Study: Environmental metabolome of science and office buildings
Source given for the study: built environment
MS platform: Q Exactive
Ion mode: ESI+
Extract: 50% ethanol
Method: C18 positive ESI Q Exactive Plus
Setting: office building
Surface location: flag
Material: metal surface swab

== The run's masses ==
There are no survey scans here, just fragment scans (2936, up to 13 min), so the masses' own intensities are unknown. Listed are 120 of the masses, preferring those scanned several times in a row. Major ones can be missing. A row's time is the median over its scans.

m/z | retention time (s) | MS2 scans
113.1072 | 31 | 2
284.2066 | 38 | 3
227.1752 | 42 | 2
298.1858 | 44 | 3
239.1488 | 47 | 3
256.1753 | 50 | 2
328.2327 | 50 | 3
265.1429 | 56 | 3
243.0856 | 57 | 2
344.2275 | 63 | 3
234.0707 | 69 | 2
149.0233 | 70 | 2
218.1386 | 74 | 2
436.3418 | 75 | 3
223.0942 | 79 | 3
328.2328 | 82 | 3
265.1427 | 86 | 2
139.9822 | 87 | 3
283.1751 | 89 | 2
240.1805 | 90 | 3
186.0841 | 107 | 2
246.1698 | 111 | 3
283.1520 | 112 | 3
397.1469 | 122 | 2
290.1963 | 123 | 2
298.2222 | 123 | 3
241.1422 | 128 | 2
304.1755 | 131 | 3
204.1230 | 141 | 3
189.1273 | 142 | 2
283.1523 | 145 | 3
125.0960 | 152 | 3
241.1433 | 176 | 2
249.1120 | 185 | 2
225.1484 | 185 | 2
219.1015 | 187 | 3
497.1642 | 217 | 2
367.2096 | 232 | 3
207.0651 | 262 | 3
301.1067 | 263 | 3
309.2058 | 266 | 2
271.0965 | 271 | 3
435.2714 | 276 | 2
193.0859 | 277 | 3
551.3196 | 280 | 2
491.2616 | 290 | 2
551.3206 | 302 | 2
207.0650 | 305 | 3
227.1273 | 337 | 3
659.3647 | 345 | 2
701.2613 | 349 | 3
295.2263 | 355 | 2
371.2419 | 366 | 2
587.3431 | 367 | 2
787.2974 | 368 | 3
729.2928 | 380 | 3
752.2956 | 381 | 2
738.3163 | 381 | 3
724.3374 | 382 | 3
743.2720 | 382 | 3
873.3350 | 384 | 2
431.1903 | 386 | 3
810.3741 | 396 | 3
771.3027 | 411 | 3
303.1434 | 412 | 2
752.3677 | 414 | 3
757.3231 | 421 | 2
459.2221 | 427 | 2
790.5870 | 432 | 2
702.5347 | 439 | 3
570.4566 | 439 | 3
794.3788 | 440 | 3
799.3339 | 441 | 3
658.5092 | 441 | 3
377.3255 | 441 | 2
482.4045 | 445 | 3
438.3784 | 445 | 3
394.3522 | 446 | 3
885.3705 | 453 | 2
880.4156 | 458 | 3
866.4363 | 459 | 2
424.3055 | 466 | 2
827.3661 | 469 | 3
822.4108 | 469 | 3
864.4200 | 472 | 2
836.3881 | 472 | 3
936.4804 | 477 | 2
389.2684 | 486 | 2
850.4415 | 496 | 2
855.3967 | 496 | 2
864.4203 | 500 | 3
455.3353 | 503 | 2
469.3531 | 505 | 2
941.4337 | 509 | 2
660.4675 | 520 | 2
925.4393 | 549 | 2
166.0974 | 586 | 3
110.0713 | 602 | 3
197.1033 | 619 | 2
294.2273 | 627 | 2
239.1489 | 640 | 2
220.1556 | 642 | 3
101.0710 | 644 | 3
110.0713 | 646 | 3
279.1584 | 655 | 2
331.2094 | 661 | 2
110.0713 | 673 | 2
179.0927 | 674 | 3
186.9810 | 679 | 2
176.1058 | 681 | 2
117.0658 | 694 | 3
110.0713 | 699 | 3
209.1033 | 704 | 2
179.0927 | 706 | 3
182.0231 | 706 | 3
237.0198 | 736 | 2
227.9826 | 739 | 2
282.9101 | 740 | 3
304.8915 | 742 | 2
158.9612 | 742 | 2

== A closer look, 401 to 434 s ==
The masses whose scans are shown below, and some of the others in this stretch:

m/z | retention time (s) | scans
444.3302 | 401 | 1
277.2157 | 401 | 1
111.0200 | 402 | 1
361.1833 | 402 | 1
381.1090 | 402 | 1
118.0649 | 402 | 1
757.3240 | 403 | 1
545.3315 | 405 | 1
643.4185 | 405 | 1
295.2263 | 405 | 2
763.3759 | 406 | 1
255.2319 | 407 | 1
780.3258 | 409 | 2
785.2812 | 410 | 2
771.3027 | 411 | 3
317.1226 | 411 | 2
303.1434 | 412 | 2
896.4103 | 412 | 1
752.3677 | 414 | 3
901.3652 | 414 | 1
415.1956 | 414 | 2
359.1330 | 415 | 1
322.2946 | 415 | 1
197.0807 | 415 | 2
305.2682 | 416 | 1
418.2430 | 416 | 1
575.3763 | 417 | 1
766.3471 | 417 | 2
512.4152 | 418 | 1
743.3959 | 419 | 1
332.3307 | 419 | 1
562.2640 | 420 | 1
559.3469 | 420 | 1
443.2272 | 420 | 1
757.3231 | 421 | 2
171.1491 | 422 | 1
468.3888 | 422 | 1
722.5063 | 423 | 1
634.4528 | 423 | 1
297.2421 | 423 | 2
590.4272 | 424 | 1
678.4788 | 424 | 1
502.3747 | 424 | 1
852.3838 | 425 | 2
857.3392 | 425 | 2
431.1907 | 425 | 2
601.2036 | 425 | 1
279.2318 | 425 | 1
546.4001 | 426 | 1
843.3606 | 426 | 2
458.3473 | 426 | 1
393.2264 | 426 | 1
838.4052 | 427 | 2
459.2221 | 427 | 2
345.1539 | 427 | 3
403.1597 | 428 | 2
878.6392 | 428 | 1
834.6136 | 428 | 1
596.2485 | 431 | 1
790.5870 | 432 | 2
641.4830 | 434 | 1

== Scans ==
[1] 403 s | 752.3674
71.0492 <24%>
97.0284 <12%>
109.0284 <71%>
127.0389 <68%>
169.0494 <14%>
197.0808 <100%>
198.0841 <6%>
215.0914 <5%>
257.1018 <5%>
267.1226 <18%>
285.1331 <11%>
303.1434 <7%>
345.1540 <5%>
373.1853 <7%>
By mass alone: 169.0494 C8H9O4+, 127.0389 C6H7O3+, 109.0284 C6H5O2+, 97.0284 C5H5O2+, 71.0492 C4H7O+. No confident formula. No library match.

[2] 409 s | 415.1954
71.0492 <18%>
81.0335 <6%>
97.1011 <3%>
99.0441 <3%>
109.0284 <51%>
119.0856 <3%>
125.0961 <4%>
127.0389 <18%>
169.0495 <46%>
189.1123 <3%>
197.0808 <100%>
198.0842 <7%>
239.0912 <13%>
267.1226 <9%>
Best ion formula, uncertain: C20H31O9+.
Fragment ions:
- 267.1226: C14H19O5+
- 239.0912: C12H15O5+
- 197.0808: C10H13O4+
- 169.0495: C8H9O4+
- 127.0389: C6H7O3+
- 125.0961: C8H13O+
- 109.0284: C6H5O2+
- 81.0335: C5H5O+
- 71.0492: C4H7O+

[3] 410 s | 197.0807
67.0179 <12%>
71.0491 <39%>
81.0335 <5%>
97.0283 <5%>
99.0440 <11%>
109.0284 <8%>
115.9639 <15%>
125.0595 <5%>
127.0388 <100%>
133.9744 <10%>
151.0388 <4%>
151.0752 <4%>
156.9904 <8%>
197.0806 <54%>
Ion formula C10H13O4+; adduct and structure open. Possibly formed in the source.
Fragment ions:
- 197.0806: C10H13O4+ (precursor)
- 151.0752: C9H11O2+ (CH2O2 lost)
- 151.0388: C8H7O3+ (C2H6O lost)
- 127.0388: C6H7O3+ (C4H6O lost)
- 125.0595: C7H9O2+ (C3H4O2 lost)
- 109.0284: C6H5O2+ (C4H8O2 lost)
- 99.0440: C5H7O2+ (C5H6O2 lost)
- 97.0283: C5H5O2+
- 81.0335: C5H5O+
- 71.0491: C4H7O+
- 67.0179: C4H3O+

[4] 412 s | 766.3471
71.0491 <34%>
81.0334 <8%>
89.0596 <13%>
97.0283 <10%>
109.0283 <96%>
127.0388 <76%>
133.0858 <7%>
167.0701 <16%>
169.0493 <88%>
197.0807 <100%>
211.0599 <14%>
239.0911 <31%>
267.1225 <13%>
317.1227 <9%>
C34H56NO18+; most likely C34H52O18 as [M+NH4]+. No structure assigned. This ion alone may not settle the call.
Fragment ions:
- 317.1227: C14H21O8+
- 267.1225: C14H19O5+
- 239.0911: C12H15O5+
- 211.0599: C10H11O5+
- 197.0807: C10H13O4+
- 169.0493: C8H9O4+
- 167.0701: C9H11O3+
- 133.0858: C6H13O3+
- 127.0388: C6H7O3+
- 109.0283: C6H5O2+
- 97.0283: C5H5O2+
- 89.0596: C4H9O2+
- 81.0334: C5H5O+
- 71.0491: C4H7O+

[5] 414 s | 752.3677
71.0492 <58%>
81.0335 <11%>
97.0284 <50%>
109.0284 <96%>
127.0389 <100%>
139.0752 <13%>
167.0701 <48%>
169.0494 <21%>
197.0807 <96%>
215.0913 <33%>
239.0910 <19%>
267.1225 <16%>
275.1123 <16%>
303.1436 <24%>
By mass alone: 169.0494 C8H9O4+, 127.0389 C6H7O3+, 109.0284 C6H5O2+, 97.0284 C5H5O2+, 81.0335 C5H5O+, 71.0492 C4H7O+. No confident formula. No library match.

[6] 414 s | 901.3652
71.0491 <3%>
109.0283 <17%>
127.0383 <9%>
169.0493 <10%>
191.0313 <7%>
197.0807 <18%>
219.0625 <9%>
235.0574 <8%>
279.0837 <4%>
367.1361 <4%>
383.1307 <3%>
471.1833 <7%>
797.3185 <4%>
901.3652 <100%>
By mass alone: 169.0493 C8H9O4+, 109.0283 C6H5O2+, 71.0491 C4H7O+. No confident formula. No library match.

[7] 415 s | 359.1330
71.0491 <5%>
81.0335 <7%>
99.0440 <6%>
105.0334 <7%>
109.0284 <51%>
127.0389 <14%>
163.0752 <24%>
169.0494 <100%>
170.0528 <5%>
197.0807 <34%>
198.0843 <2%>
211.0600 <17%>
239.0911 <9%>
Best ion formula, uncertain: C16H23O9+.
Fragment ions:
- 239.0911: C12H15O5+
- 211.0600: C10H11O5+
- 197.0807: C10H13O4+
- 169.0494: C8H9O4+
- 163.0752: C10H11O2+
- 127.0389: C6H7O3+
- 109.0284: C6H5O2+
- 105.0334: C7H5O+
- 99.0440: C5H7O2+
- 81.0335: C5H5O+
- 71.0491: C4H7O+

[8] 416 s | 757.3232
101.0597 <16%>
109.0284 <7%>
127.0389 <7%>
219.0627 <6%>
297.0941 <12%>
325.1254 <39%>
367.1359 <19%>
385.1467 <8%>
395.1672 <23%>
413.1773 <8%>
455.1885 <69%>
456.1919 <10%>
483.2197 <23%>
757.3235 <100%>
By mass alone: 127.0389 C6H7O3+, 109.0284 C6H5O2+, 101.0597 C5H9O2+. No confident formula. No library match.

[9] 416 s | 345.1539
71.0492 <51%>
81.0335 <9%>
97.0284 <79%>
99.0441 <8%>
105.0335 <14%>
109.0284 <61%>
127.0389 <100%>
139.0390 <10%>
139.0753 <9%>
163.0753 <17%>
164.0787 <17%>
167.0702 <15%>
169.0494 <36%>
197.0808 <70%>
Best ion formula, uncertain: C16H25O8+.
Fragment ions:
- 197.0808: C10H13O4+
- 169.0494: C8H9O4+
- 167.0702: C9H11O3+
- 163.0753: C10H11O2+
- 139.0753: C8H11O2+
- 139.0390: C7H7O3+
- 127.0389: C6H7O3+
- 109.0284: C6H5O2+
- 105.0335: C7H5O+
- 99.0441: C5H7O2+
- 97.0284: C5H5O2+
- 81.0335: C5H5O+
- 71.0492: C4H7O+

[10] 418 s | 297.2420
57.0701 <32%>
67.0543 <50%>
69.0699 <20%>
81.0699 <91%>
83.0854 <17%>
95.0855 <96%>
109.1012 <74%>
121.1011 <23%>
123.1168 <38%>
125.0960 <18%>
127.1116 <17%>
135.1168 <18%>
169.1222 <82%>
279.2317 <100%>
Ion formula C18H33O3+; adduct and structure open.
Fragment ions:
- 279.2317: C18H31O2+ (H2O lost)
- 169.1222: C10H17O2+
- 135.1168: C10H15+
- 127.1116: C8H15O+
- 125.0960: C8H13O+
- 123.1168: C9H15+
- 121.1011: C9H13+
- 109.1012: C8H13+
- 95.0855: C7H11+
- 83.0854: C6H11+
- 81.0699: C6H9+
- 69.0699: C5H9+
- 67.0543: C5H7+
- 57.0701: C4H9+

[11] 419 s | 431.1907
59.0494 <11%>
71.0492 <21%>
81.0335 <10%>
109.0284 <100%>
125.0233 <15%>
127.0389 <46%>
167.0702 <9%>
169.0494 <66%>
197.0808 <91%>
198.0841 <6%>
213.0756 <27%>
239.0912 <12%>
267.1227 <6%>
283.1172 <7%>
Best ion formula, uncertain: C20H31O10+.
Fragment ions:
- 283.1172: C14H19O6+
- 267.1227: C14H19O5+
- 239.0912: C12H15O5+
- 213.0756: C10H13O5+
- 197.0808: C10H13O4+
- 169.0494: C8H9O4+
- 167.0702: C9H11O3+
- 127.0389: C6H7O3+
- 125.0233: C6H5O3+
- 109.0284: C6H5O2+
- 81.0335: C5H5O+
- 71.0492: C4H7O+
- 59.0494: C3H7O+

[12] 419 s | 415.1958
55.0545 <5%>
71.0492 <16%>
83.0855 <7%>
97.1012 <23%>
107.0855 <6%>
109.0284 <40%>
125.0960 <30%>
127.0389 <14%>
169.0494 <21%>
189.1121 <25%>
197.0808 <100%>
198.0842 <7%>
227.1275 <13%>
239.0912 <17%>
Best ion formula, uncertain: C20H31O9+.
Fragment ions:
- 239.0912: C12H15O5+
- 227.1275: C12H19O4+
- 197.0808: C10H13O4+
- 189.1121: C9H17O4+
- 169.0494: C8H9O4+
- 127.0389: C6H7O3+
- 125.0960: C8H13O+
- 109.0284: C6H5O2+
- 107.0855: C8H11+
- 97.1012: C7H13+
- 83.0855: C6H11+
- 71.0492: C4H7O+
- 55.0545: C4H7+

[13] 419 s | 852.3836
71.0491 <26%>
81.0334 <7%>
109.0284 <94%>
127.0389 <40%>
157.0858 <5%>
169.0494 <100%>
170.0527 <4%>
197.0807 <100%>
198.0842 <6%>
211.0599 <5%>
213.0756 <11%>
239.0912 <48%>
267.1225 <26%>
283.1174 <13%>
By mass alone: 169.0494 C8H9O4+, 157.0858 C8H13O3+, 127.0389 C6H7O3+, 109.0284 C6H5O2+, 81.0334 C5H5O+, 71.0491 C4H7O+. No confident formula. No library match.

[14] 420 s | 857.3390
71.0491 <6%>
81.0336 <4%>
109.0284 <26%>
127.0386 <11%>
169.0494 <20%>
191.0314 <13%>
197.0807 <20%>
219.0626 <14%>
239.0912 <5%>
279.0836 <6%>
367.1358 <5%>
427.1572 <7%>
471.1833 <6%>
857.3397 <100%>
By mass alone: 169.0494 C8H9O4+, 127.0386 C6H7O3+, 109.0284 C6H5O2+, 81.0336 C5H5O+, 71.0491 C4H7O+. No confident formula. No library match.

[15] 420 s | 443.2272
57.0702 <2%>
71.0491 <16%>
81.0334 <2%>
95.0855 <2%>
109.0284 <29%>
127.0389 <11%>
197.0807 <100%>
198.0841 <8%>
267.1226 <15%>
Ranked ion formulas (unconfirmed): C22H35O9+, score 0.83. The first would be C22H34O9 as [M+H]+. Assuming C22H35O9+: peaks explained: 267.1226 C14H19O5+, 197.0807 C10H13O4+, 127.0389 C6H7O3+, 109.0284 C6H5O2+, 71.0491 C4H7O+. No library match.

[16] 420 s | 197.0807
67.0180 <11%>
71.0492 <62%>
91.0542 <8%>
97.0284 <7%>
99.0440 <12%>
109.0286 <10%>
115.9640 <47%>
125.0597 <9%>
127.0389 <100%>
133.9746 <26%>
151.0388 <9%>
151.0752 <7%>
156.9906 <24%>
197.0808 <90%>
Ion formula C10H13O4+; adduct and structure open. Possibly formed in the source.
Fragment ions:
- 197.0808: C10H13O4+ (precursor)
- 151.0752: C9H11O2+ (CH2O2 lost)
- 151.0388: C8H7O3+ (C2H6O lost)
- 127.0389: C6H7O3+ (C4H6O lost)
- 125.0597: C7H9O2+ (C3H4O2 lost)
- 109.0286: C6H5O2+ (C4H8O2 lost)
- 99.0440: C5H7O2+ (C5H6O2 lost)
- 97.0284: C5H5O2+
- 91.0542: C7H7+
- 71.0492: C4H7O+
- 67.0180: C4H3O+

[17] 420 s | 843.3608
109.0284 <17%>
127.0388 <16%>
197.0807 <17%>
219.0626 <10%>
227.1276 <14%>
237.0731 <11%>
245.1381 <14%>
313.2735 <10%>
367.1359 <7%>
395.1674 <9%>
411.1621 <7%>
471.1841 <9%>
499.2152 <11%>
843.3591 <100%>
By mass alone: 127.0388 C6H7O3+, 109.0284 C6H5O2+. No confident formula. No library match.

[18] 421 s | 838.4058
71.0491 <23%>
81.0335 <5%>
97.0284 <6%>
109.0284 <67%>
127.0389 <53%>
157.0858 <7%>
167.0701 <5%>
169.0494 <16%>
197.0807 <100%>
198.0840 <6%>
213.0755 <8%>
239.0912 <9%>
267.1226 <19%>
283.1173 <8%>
By mass alone: 169.0494 C8H9O4+, 157.0858 C8H13O3+, 127.0389 C6H7O3+, 109.0284 C6H5O2+, 97.0284 C5H5O2+, 71.0491 C4H7O+. No confident formula. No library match.

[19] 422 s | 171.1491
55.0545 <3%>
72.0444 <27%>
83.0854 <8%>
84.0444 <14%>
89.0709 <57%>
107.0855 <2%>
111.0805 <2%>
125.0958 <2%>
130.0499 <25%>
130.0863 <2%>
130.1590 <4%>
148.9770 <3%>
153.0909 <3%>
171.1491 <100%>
C9H19N2O+; most likely C9H18N2O as [M+H]+. No structure assigned.
Fragment ions:
- 171.1491: C9H19N2O+ (precursor)
- 89.0709: C3H9N2O+ (C6H10 lost)
- 84.0444: C4H6NO+ (C5H13N lost)
- 83.0854: C6H11+ (C3H8N2O lost)
- 72.0444: C3H6NO+ (C6H13N lost)
- 55.0545: C4H7+
Ranked candidates for C9H18N2O [M+H]+:
- 0.14 3-Cyclohexyl-1,1-dimethylurea, CN(C)C(=O)NC1CCCCC1
- 0.86 not listed

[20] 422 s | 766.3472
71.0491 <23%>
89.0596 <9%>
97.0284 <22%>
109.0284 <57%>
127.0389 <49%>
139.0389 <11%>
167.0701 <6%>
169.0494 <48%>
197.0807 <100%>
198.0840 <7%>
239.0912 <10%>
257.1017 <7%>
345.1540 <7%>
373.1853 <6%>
By mass alone: 169.0494 C8H9O4+, 139.0389 C7H7O3+, 127.0389 C6H7O3+, 109.0284 C6H5O2+, 97.0284 C5H5O2+, 89.0596 C4H9O2+, 71.0491 C4H7O+. No confident formula. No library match.

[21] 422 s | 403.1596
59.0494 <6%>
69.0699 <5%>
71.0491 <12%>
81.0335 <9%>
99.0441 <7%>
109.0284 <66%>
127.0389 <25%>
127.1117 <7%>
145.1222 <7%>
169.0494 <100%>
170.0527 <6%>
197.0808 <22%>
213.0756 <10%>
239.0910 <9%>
C18H27O10+; most likely C18H26O10 as [M+H]+. No structure assigned. Class: Carboxylic acids and derivatives.
Fragment ions:
- 239.0910: C12H15O5+
- 213.0756: C10H13O5+
- 197.0808: C10H13O4+
- 169.0494: C8H9O4+
- 145.1222: C8H17O2+
- 127.1117: C8H15O+
- 127.0389: C6H7O3+
- 109.0284: C6H5O2+
- 99.0441: C5H7O2+
- 81.0335: C5H5O+
- 71.0491: C4H7O+
- 69.0699: C5H9+
- 59.0494: C3H7O+

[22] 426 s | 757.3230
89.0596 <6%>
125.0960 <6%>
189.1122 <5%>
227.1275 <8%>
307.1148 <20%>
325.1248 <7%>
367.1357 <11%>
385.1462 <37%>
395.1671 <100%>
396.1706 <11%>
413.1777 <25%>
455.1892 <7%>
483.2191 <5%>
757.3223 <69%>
By mass alone: 125.0960 C8H13O+, 89.0596 C4H9O2+. No confident formula. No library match.

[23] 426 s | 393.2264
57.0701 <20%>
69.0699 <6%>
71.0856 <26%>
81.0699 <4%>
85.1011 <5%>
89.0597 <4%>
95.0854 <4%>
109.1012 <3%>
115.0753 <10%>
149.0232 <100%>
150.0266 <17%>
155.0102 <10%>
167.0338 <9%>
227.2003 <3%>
C22H33O6+; most likely C22H32O6 as [M+H]+. No structure assigned.
Fragment ions:
- 167.0338: C8H7O4+
- 149.0232: C8H5O3+
- 115.0753: C6H11O2+
- 85.1011: C6H13+
- 71.0856: C5H11+
- 69.0699: C5H9+
- 57.0701: C4H9+

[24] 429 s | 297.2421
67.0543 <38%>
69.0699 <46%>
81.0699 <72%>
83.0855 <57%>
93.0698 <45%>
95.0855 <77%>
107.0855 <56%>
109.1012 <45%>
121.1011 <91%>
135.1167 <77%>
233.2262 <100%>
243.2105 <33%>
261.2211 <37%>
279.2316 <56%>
Ion formula C18H33O3+; adduct and structure open.
Fragment ions:
- 279.2316: C18H31O2+ (H2O lost)
- 261.2211: C18H29O+ (2 H2O lost)
- 243.2105: C18H27+ (3 H2O lost)
- 233.2262: C17H29+ (CH2O2 + H2O lost)
- 135.1167: C10H15+
- 121.1011: C9H13+
- 109.1012: C8H13+
- 107.0855: C8H11+
- 95.0855: C7H11+
- 93.0698: C7H9+
- 83.0855: C6H11+
- 81.0699: C6H9+
- 69.0699: C5H9+
- 67.0543: C5H7+

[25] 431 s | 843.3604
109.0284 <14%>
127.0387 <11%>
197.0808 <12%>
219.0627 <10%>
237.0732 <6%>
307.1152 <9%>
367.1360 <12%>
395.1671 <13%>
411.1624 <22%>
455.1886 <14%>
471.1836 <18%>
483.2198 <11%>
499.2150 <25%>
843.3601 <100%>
By mass alone: 127.0387 C6H7O3+, 109.0284 C6H5O2+. No confident formula. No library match.

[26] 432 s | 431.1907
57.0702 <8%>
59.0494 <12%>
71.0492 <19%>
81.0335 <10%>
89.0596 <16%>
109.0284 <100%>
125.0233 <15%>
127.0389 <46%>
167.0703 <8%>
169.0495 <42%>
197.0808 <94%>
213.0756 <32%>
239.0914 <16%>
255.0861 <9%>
Best ion formula, uncertain: C20H31O10+.
Fragment ions:
- 255.0861: C12H15O6+
- 239.0914: C12H15O5+
- 213.0756: C10H13O5+
- 197.0808: C10H13O4+
- 169.0495: C8H9O4+
- 167.0703: C9H11O3+
- 127.0389: C6H7O3+
- 125.0233: C6H5O3+
- 109.0284: C6H5O2+
- 89.0596: C4H9O2+
- 81.0335: C5H5O+
- 71.0492: C4H7O+
- 59.0494: C3H7O+
- 57.0702: C4H9+

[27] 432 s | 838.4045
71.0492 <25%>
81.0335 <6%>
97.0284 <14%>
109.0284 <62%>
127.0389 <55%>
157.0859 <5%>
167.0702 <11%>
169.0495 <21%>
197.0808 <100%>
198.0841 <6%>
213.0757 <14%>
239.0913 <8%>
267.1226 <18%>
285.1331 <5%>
By mass alone: 169.0495 C8H9O4+, 127.0389 C6H7O3+, 109.0284 C6H5O2+, 97.0284 C5H5O2+, 81.0335 C5H5O+, 71.0492 C4H7O+. No confident formula. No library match.

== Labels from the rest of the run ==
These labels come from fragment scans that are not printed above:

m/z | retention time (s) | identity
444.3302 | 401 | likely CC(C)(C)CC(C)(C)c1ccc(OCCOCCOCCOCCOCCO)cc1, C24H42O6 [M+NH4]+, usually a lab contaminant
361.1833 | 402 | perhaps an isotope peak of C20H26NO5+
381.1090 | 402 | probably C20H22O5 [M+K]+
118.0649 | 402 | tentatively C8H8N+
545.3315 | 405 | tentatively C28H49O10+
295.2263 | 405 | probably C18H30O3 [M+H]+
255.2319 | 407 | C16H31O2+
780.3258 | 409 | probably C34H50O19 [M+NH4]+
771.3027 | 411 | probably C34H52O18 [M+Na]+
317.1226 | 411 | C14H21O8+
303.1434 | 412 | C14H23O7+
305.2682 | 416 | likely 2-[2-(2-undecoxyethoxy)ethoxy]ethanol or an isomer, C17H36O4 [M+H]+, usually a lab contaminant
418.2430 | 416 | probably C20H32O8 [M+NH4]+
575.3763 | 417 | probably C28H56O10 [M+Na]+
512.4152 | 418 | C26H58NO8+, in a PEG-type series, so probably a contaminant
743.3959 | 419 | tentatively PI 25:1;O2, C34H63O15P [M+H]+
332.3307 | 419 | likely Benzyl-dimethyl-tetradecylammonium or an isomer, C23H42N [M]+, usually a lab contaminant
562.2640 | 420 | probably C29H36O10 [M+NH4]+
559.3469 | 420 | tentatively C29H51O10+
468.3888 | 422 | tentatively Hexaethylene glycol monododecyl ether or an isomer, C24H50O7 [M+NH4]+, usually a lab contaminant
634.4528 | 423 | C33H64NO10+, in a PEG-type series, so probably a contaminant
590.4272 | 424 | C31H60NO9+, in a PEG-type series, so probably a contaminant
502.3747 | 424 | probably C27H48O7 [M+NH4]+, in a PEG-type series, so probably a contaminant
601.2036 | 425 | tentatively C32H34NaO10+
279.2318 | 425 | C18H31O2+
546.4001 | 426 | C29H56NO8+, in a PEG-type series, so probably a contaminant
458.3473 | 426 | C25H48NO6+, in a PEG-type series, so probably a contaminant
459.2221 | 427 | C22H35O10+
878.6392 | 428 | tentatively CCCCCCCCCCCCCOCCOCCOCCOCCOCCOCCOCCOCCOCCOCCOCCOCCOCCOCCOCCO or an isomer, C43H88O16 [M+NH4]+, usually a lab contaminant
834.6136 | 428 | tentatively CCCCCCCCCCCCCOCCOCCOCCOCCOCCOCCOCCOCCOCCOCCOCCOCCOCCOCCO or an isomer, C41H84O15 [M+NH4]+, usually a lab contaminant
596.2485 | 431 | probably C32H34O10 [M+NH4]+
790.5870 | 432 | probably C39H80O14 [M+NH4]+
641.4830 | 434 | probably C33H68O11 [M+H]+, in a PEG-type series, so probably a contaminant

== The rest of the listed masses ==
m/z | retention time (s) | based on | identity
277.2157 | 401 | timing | probably [M+H-H2O]+ of the molecule that gives 295.2263 (C18H30O3)
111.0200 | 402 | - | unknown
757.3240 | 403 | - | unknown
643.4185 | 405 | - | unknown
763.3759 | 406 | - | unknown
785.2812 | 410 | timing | probably [M+Na]+ of the molecule that gives 780.3258 (C34H50O19)
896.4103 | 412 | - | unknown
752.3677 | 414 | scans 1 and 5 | unknown
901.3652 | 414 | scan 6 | unknown
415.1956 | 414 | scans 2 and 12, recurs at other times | tentatively C20H31O9+ (perhaps background, or a peak's tail)
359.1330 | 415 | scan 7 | tentatively C16H23O9+
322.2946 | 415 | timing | probably [M+NH4]+ of the molecule that gives 305.2682 (likely 2-[2-(2-undecoxyethoxy)ethoxy]ethanol or an isomer), usually a lab contaminant
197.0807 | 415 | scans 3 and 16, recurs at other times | C10H13O4+ (perhaps background, or a peak's tail)
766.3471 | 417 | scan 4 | probably C34H52O18 [M+NH4]+
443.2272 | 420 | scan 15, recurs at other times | unknown (perhaps background, or a peak's tail)
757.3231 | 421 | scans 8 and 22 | unknown
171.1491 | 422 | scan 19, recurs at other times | probably C9H18N2O [M+H]+ (perhaps background, or a peak's tail)
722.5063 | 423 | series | likely a PEG-type polymer or detergent, one of a series with steps of C2H4O
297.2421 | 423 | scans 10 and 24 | C18H33O3+
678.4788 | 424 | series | likely a PEG-type polymer or detergent, one of a series with steps of C2H4O
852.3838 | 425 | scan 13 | unknown
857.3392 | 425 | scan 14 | unknown
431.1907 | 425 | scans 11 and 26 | tentatively C20H31O10+
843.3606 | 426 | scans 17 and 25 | unknown
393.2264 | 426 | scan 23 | probably C22H32O6 [M+H]+
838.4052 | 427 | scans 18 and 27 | unknown
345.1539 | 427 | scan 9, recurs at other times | tentatively C16H25O8+ (perhaps background, or a peak's tail)
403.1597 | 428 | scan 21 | probably C18H26O10 [M+H]+

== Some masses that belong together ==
- At 405 s, 2 masses probably come from one molecule, C18H30O3: 295.2263 [M+H]+ and 277.2157 [M+H-H2O]+.
- At 409 s, 2 masses probably come from one molecule, C34H50O19: 780.3258 [M+NH4]+ and 785.2812 [M+Na]+.
- At 416 s, 2 masses probably come from one molecule, likely 2-[2-(2-undecoxyethoxy)ethoxy]ethanol or an isomer (C17H36O4), usually a lab contaminant: 305.2682 [M+H]+ and 322.2946 [M+NH4]+.